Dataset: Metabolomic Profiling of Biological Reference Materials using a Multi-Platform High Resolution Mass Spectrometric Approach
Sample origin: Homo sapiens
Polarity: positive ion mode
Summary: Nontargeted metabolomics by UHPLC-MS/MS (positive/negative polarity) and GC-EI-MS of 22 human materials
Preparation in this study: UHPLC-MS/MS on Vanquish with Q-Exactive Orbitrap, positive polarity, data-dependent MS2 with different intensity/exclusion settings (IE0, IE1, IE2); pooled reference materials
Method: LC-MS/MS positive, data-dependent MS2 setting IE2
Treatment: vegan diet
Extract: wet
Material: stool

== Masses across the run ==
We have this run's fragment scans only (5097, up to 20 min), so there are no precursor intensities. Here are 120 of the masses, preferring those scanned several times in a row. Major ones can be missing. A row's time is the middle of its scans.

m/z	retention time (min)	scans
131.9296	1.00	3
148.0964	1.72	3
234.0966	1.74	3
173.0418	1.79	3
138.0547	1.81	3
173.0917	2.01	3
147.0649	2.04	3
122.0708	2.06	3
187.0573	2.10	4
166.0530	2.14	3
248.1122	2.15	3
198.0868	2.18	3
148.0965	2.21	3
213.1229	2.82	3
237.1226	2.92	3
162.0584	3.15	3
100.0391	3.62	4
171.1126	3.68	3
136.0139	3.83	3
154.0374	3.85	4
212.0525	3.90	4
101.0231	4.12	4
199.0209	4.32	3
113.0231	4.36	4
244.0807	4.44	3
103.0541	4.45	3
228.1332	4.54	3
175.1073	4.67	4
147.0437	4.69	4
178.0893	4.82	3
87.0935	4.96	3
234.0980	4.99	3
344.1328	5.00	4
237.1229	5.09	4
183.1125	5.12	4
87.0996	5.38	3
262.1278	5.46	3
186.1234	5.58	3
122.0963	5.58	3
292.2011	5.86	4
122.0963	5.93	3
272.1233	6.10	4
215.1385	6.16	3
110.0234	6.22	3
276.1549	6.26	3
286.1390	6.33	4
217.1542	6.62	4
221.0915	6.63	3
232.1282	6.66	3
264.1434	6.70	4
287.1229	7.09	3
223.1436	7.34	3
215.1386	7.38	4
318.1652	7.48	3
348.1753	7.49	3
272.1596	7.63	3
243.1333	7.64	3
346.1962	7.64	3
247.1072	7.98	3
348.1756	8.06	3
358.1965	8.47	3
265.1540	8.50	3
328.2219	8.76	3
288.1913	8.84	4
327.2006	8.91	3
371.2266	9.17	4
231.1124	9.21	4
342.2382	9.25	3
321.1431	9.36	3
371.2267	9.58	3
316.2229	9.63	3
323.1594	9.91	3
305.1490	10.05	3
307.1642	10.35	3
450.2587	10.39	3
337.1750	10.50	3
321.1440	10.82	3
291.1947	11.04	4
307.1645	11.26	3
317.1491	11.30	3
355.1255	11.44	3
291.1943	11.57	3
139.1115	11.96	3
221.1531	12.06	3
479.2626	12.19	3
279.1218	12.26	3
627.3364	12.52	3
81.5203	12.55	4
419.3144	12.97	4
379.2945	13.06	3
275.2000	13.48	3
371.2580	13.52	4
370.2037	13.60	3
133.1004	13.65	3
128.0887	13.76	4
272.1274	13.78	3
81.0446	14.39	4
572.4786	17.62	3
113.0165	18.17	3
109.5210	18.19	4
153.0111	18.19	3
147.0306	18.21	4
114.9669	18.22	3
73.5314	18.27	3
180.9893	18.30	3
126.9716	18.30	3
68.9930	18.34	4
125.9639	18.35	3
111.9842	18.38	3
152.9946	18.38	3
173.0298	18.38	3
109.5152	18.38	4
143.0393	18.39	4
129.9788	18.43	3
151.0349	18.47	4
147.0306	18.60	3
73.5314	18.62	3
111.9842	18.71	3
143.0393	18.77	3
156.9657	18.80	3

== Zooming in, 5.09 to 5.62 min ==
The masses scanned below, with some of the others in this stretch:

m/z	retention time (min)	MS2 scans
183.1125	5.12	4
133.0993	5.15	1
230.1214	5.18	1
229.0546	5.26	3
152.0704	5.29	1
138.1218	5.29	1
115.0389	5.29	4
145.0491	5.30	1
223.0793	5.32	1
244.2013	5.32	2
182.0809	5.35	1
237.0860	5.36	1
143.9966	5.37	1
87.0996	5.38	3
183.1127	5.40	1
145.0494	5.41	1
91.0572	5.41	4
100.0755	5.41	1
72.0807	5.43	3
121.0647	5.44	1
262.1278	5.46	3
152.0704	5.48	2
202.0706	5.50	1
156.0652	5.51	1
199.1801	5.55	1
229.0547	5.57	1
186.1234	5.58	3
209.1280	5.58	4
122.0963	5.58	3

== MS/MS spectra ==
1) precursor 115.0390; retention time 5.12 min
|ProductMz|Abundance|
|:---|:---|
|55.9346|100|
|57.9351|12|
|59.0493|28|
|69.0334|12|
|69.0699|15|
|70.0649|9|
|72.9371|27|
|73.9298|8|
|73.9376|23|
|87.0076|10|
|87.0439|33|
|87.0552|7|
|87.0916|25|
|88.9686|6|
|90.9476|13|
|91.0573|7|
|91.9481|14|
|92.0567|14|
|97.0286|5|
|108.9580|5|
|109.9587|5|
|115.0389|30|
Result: Ion formula C5H7O3+; adduct and structure open. A better scan would help confirm this. Much of the strong signal is not assigned to this ion.

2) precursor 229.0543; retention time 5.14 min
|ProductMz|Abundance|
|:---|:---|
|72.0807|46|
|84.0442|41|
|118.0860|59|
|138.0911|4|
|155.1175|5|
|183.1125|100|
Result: Unassigned.

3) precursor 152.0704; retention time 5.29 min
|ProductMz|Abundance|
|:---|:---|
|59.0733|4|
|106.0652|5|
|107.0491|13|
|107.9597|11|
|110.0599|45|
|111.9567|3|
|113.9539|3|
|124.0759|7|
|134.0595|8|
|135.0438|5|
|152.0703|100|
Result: Ion formula C8H10NO2+; adduct and structure open. Estimated probability 1.00.
Fragment ions:
  106.0652 C7H8N+ loss of CH2O2
  107.0491 C7H7O+ loss of CH3NO
  110.0599 C6H8NO+ loss of C2H2O
  124.0759 C7H10NO+ loss of CO
  134.0595 C8H8NO+ loss of H2O
  135.0438 C8H7O2+ loss of NH3
  152.0703 C8H10NO2+ precursor

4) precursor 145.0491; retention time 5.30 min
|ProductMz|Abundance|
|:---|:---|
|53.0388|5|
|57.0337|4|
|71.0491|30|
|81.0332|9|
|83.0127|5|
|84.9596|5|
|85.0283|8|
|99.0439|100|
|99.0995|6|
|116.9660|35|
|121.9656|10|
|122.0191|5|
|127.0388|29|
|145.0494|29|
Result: Ion formula C6H9O4+; adduct and structure open. Estimated probability 1.00.
Fragment ions:
  53.0388 C4H5+ loss of C2H4O4
  71.0491 C4H7O+ loss of C2H2O3
  81.0332 C5H5O+ loss of CH2O2 + H2O
  83.0127 C4H3O2+ loss of C2H6O2
  85.0283 C4H5O2+ loss of C2H4O2
  99.0439 C5H7O2+ loss of CH2O2
  127.0388 C6H7O3+ loss of H2O
  145.0494 C6H9O4+ precursor

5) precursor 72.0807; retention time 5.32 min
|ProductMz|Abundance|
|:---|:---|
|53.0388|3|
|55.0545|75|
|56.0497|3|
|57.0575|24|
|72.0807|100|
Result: Ion formula C4H10N+; adduct and structure open. Estimated probability 1.00.
Fragment ions:
  55.0545 C4H7+ loss of NH3
  72.0807 C4H10N+ precursor

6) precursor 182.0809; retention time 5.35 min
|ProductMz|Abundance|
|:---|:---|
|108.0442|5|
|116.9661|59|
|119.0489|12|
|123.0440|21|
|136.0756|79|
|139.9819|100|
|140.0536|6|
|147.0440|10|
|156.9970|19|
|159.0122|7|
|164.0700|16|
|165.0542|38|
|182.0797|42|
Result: Losses from the precursor: NH3 to 165.0542, H2O to 164.0700, H2O + NH3 to 147.0440, CH2O2 to 136.0756. Small ions: 136.0756 C8H10NO+, 123.0440 C7H7O2+, 108.0442 C6H6NO+.

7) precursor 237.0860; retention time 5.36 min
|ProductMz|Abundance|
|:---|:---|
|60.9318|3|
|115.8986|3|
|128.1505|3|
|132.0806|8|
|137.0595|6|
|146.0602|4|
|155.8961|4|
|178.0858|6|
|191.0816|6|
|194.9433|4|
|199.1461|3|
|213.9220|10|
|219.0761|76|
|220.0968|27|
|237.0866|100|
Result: Ion formula C11H13N2O4+; adduct and structure open. A better scan would help confirm this. Estimated probability 0.96.
Fragment ions:
  132.0806 C9H10N+
  137.0595 C8H9O2+
  146.0602 C9H8NO+ loss of C2H5NO3
  178.0858 C10H12NO2+ loss of CHNO2
  191.0816 C10H11N2O2+ loss of CH2O2
  219.0761 C11H11N2O3+ loss of H2O
  237.0866 C11H13N2O4+ precursor
Ranked candidates for C11H12N2O4 [M+H]+:
  3-(3-hydroxy-2-oxo-2,3-dihydro-1H-indol-3-yl)-alanine, NC(CC1(O)C(=O)Nc2ccccc21)C(=O)O, p=0.31
  O=C(O)C(Cc1c[nH]c2ccc(O)cc12)NO, p=0.05
  Formylkynurenine, NC(CC(=O)c1ccccc1NC=O)C(=O)O, p=0.04
  something else, p=0.60

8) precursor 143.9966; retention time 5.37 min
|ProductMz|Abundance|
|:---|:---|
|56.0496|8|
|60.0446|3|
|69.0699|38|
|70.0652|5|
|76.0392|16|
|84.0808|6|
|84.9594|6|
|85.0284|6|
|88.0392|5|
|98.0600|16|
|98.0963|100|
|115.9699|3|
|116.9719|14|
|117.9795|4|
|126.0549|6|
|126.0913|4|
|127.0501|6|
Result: No annotation.

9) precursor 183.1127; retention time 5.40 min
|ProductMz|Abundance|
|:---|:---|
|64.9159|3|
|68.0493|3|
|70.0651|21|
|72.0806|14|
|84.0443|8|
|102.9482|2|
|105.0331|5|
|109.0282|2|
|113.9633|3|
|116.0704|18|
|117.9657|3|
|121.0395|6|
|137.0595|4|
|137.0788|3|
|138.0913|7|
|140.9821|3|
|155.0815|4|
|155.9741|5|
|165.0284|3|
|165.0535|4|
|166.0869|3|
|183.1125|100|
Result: Ion formula C9H15N2O2+; adduct and structure open. Estimated probability 0.95.
Fragment ions:
  68.0493 C4H6N+
  70.0651 C4H8N+
  72.0806 C4H10N+
  84.0443 C4H6NO+ loss of C5H9NO
  105.0331 C7H5O+
  109.0282 C6H5O2+ loss of C3H10N2
  116.0704 C5H10NO2+ loss of C4H5N
  121.0395 C6H5N2O+
  137.0595 C8H9O2+ loss of CH6N2
  138.0913 C8H12NO+ loss of CH3NO
  155.0815 C7H11N2O2+ loss of C2H4
  166.0869 C9H12NO2+ loss of NH3
  183.1125 C9H15N2O2+ precursor

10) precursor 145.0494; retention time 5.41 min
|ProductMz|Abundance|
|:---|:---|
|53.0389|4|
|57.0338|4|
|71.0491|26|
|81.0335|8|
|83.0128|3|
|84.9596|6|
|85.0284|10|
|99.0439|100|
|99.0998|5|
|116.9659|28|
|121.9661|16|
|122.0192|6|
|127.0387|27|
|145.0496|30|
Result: Ion formula C6H9O4+; adduct and structure open. Estimated probability 1.00.
Fragment ions:
  57.0338 C3H5O+ loss of C3H4O3
  71.0491 C4H7O+ loss of C2H2O3
  81.0335 C5H5O+ loss of CH2O2 + H2O
  85.0284 C4H5O2+ loss of C2H4O2
  99.0439 C5H7O2+ loss of CH2O2
  127.0387 C6H7O3+ loss of H2O
  145.0496 C6H9O4+ precursor

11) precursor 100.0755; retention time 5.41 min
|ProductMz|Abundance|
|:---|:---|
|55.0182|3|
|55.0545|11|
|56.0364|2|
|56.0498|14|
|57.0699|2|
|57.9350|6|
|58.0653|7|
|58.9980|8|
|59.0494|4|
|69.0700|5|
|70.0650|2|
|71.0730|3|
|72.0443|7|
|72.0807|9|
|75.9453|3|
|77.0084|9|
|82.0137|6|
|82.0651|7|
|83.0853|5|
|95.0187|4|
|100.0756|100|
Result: Ion formula C5H10NO+; adduct and structure open. Estimated probability 1.00.
Fragment ions:
  55.0182 C3H3O+ loss of C2H7N
  55.0545 C4H7+ loss of CH3NO
  56.0498 C3H6N+ loss of C2H4O
  57.0699 C4H9+ loss of HNCO
  58.0653 C3H8N+ loss of C2H2O
  59.0494 C3H7O+ loss of C2H3N
  70.0650 C4H8N+ loss of CH2O
  72.0443 C3H6NO+ loss of C2H4
  72.0807 C4H10N+ loss of CO
  82.0651 C5H8N+ loss of H2O
  100.0756 C5H10NO+ precursor

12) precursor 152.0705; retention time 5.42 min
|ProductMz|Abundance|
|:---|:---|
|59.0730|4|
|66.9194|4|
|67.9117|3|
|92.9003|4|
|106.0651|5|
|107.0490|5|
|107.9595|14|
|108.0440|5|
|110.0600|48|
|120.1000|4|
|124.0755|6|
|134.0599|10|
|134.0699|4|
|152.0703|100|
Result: Ion formula C8H10NO2+; adduct and structure open. Estimated probability 1.00.
Fragment ions:
  106.0651 C7H8N+ loss of CH2O2
  107.0490 C7H7O+ loss of CH3NO
  108.0440 C6H6NO+ loss of C2H4O
  110.0600 C6H8NO+ loss of C2H2O
  124.0755 C7H10NO+ loss of CO
  134.0599 C8H8NO+ loss of H2O
  152.0703 C8H10NO2+ precursor

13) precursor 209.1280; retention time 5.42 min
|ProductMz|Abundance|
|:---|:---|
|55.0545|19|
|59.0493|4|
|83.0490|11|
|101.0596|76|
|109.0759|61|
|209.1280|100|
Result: Ion formula C11H17N2O2+; adduct and structure open. Estimated probability 0.99.
Fragment ions:
  55.0545 C4H7+
  59.0493 C3H7O+
  83.0490 C5H7O+
  101.0596 C5H9O2+
  109.0759 C6H9N2+
  209.1280 C11H17N2O2+ precursor
Ranked candidates for C11H17N2O2 [M]+:
  Cc1cc[n+](CCCCC(=O)O)c(N)c1 (in silico), p=0.09
  Cc1ccc(N)[n+](CCCCC(=O)O)c1 (in silico), p=0.05
  Cc1ccc[n+](CCCCC(=O)O)c1N (in silico), p=0.04
  something else, p=0.82

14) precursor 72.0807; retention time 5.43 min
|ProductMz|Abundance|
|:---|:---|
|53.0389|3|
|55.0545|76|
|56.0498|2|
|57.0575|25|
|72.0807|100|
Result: Likely formula C4H9N ([M+H]+, ion C4H10N+). Estimated probability 0.92.
Fragment ions:
  55.0545 C4H7+ loss of NH3
  72.0807 C4H10N+ precursor
Ranked candidates:
  Pyrrolidine, C1CCNC1 as [M+H]+, p=0.19
  1-amino-2-methylpropan-2-ol, CC(C)(O)CN as [M+H-H2O]+, p=0.05
  something else, p=0.76

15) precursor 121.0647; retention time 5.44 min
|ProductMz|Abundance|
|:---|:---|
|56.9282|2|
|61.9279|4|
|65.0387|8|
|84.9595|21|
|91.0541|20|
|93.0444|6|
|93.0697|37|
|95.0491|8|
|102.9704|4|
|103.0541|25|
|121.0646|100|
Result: Ion formula C8H9O+; adduct and structure open. Estimated probability 1.00.
Fragment ions:
  65.0387 C5H5+ loss of C3H4O
  91.0541 C7H7+ loss of CH2O
  93.0697 C7H9+ loss of CO
  95.0491 C6H7O+ loss of C2H2
  103.0541 C8H7+ loss of H2O
  121.0646 C8H9O+ precursor

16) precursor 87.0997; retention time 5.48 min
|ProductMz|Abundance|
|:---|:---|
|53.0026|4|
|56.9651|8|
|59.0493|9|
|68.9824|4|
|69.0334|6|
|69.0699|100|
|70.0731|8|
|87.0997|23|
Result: Tentative composition C5H12N+. What was isolated is the M+1 isotope of that ion. Estimated probability 0.79.

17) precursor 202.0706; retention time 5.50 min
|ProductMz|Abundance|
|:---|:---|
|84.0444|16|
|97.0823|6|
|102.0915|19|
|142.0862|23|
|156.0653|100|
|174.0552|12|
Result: Likely formula C8H11NO5 ([M+H]+, ion C8H12NO5+). Estimated probability 0.86.
Fragment ions:
  84.0444 C4H6NO+
  102.0915 C5H12NO+ loss of C3O4
  156.0653 C7H10NO3+ loss of CH2O2
Ranked candidates for C8H11NO5 [M+H]+:
  1-(1-carboxyethyl)-5-oxopyrrolidine-2-carboxylic acid, CC(C(=O)O)N1C(=O)CCC1C(=O)O, p=0.43
  1-(2-carboxyethyl)-5-oxopyrrolidine-2-carboxylic acid, O=C(O)CCN1C(=O)CCC1C(=O)O, p=0.05
  something else, p=0.52

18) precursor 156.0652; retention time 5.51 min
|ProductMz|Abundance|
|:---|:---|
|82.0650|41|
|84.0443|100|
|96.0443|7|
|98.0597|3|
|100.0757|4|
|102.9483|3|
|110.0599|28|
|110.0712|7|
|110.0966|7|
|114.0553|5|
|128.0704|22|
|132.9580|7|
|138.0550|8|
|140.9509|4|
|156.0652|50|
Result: Ion formula C7H10NO3+; adduct and structure open. Estimated probability 1.00.
Fragment ions:
  82.0650 C5H8N+ loss of C2H2O3
  84.0443 C4H6NO+ loss of C3H4O2
  96.0443 C5H6NO+ loss of C2H4O2
  110.0599 C6H8NO+ loss of CH2O2
  114.0553 C5H8NO2+ loss of C2H2O
  128.0704 C6H10NO2+ loss of CO
  138.0550 C7H8NO2+ loss of H2O
  156.0652 C7H10NO3+ precursor

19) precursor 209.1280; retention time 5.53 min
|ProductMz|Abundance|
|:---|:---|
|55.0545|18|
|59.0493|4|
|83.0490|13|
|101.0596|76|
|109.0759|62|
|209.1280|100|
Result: Ion formula C11H17N2O2+; adduct and structure open. Estimated probability 0.99.
Fragment ions:
  55.0545 C4H7+
  59.0493 C3H7O+
  83.0490 C5H7O+
  101.0596 C5H9O2+
  109.0759 C6H9N2+
  209.1280 C11H17N2O2+ precursor
Ranked candidates for C11H17N2O2 [M]+:
  Cc1cc[n+](CCCCC(=O)O)c(N)c1 (in silico), p=0.09
  Cc1ccc(N)[n+](CCCCC(=O)O)c1 (in silico), p=0.05
  Cc1ccc[n+](CCCCC(=O)O)c1N (in silico), p=0.04
  something else, p=0.82

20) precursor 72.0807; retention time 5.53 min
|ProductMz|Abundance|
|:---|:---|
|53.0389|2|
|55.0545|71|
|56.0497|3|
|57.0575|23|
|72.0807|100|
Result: Ion formula C4H10N+; adduct and structure open. Estimated probability 1.00.
Fragment ions:
  55.0545 C4H7+ loss of NH3
  56.0497 C3H6N+ loss of CH4
  72.0807 C4H10N+ precursor

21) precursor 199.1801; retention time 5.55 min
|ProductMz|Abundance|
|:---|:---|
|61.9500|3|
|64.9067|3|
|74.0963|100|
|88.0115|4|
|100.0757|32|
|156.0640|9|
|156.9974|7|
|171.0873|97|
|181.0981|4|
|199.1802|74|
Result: Likely formula C11H22N2O ([M+H]+, ion C11H23N2O+). A better scan would help confirm this. Estimated probability 0.89.
Fragment ions:
  74.0963 C4H12N+
  100.0757 C5H10NO+ loss of C6H13N
  199.1802 C11H23N2O+ precursor
Ranked candidates for C11H22N2O [M+H]+:
  3-cyclohexyl-1,1-diethylurea, CCN(CC)C(=O)NC1CCCCC1, p=0.18
  something else, p=0.82

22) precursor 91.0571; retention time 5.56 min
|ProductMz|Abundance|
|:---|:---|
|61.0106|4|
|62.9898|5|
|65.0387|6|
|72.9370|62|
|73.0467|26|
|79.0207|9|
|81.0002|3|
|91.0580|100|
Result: Losses from the precursor: H2O to 73.0467.

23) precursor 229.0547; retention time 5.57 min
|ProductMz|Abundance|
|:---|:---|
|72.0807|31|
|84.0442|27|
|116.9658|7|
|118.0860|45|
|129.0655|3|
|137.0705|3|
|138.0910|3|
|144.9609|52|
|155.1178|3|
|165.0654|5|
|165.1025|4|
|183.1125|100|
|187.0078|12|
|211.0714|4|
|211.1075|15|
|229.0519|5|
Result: Losses from the precursor: C3H6 to 187.0078.

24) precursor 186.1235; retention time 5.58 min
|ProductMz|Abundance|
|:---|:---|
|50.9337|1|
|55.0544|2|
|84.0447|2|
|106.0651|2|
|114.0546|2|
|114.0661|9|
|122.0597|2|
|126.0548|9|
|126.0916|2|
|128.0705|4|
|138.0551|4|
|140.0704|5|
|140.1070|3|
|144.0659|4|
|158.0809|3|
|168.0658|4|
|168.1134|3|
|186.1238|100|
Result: Ion formula C8H16N3O2+; adduct and structure open. Estimated probability 0.97.
Fragment ions:
  55.0544 C4H7+
  84.0447 C4H6NO+
  106.0651 C7H8N+
  114.0546 C5H8NO2+ loss of C3H8N2
  114.0661 C4H8N3O+ loss of C4H8O
  122.0597 C7H8NO+
  126.0548 C6H8NO2+ loss of C2H8N2
  126.0916 C7H12NO+ loss of CH4N2O
  128.0705 C6H10NO2+ loss of C2H6N2
  140.0704 C7H10NO2+ loss of CH6N2
  168.1134 C8H14N3O+ loss of H2O
  186.1238 C8H16N3O2+ precursor

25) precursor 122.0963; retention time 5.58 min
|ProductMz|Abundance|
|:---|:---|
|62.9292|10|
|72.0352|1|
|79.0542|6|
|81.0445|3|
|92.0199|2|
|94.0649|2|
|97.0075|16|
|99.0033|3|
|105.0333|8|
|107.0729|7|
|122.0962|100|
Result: Likely formula C8H11N ([M+H]+, ion C8H12N+).

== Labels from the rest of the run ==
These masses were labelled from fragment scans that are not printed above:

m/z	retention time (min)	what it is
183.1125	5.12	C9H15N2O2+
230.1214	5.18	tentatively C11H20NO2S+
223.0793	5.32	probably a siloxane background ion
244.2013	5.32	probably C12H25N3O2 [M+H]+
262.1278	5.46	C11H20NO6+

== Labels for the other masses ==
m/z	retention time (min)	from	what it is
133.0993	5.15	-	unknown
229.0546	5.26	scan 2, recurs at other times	unknown (perhaps background, or a peak's tail)
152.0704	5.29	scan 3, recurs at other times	C8H10NO2+ (perhaps background, or a peak's tail)
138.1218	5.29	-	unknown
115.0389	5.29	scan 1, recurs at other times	probably C5H7O3+ (the spectrum may be mixed) (perhaps background, or a peak's tail)
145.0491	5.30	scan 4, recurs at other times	C6H9O4+ (perhaps background, or a peak's tail)
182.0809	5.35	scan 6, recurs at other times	unknown (perhaps background, or a peak's tail)
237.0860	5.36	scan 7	probably C11H13N2O4+
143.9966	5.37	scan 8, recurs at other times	unknown (perhaps background, or a peak's tail)
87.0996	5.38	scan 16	perhaps an isotope peak of C5H12N+
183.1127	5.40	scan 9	C9H15N2O2+
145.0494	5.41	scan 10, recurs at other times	C6H9O4+ (perhaps background, or a peak's tail)
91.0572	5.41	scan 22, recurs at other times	unknown (perhaps background, or a peak's tail)
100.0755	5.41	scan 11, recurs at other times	C5H10NO+ (perhaps background, or a peak's tail)
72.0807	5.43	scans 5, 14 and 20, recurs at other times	probably C4H9N [M+H]+ (perhaps background, or a peak's tail)
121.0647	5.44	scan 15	C8H9O+
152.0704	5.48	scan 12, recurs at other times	C8H10NO2+ (perhaps background, or a peak's tail)
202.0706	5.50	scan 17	probably C8H11NO5 [M+H]+
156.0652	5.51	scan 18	C7H10NO3+
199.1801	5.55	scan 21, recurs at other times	probably C11H22N2O [M+H]+ (perhaps background, or a peak's tail)
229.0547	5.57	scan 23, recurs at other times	unknown (perhaps background, or a peak's tail)
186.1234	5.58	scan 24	C8H16N3O2+
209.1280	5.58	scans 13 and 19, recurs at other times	C11H17N2O2+ (perhaps background, or a peak's tail)
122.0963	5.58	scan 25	probably C8H11N [M+H]+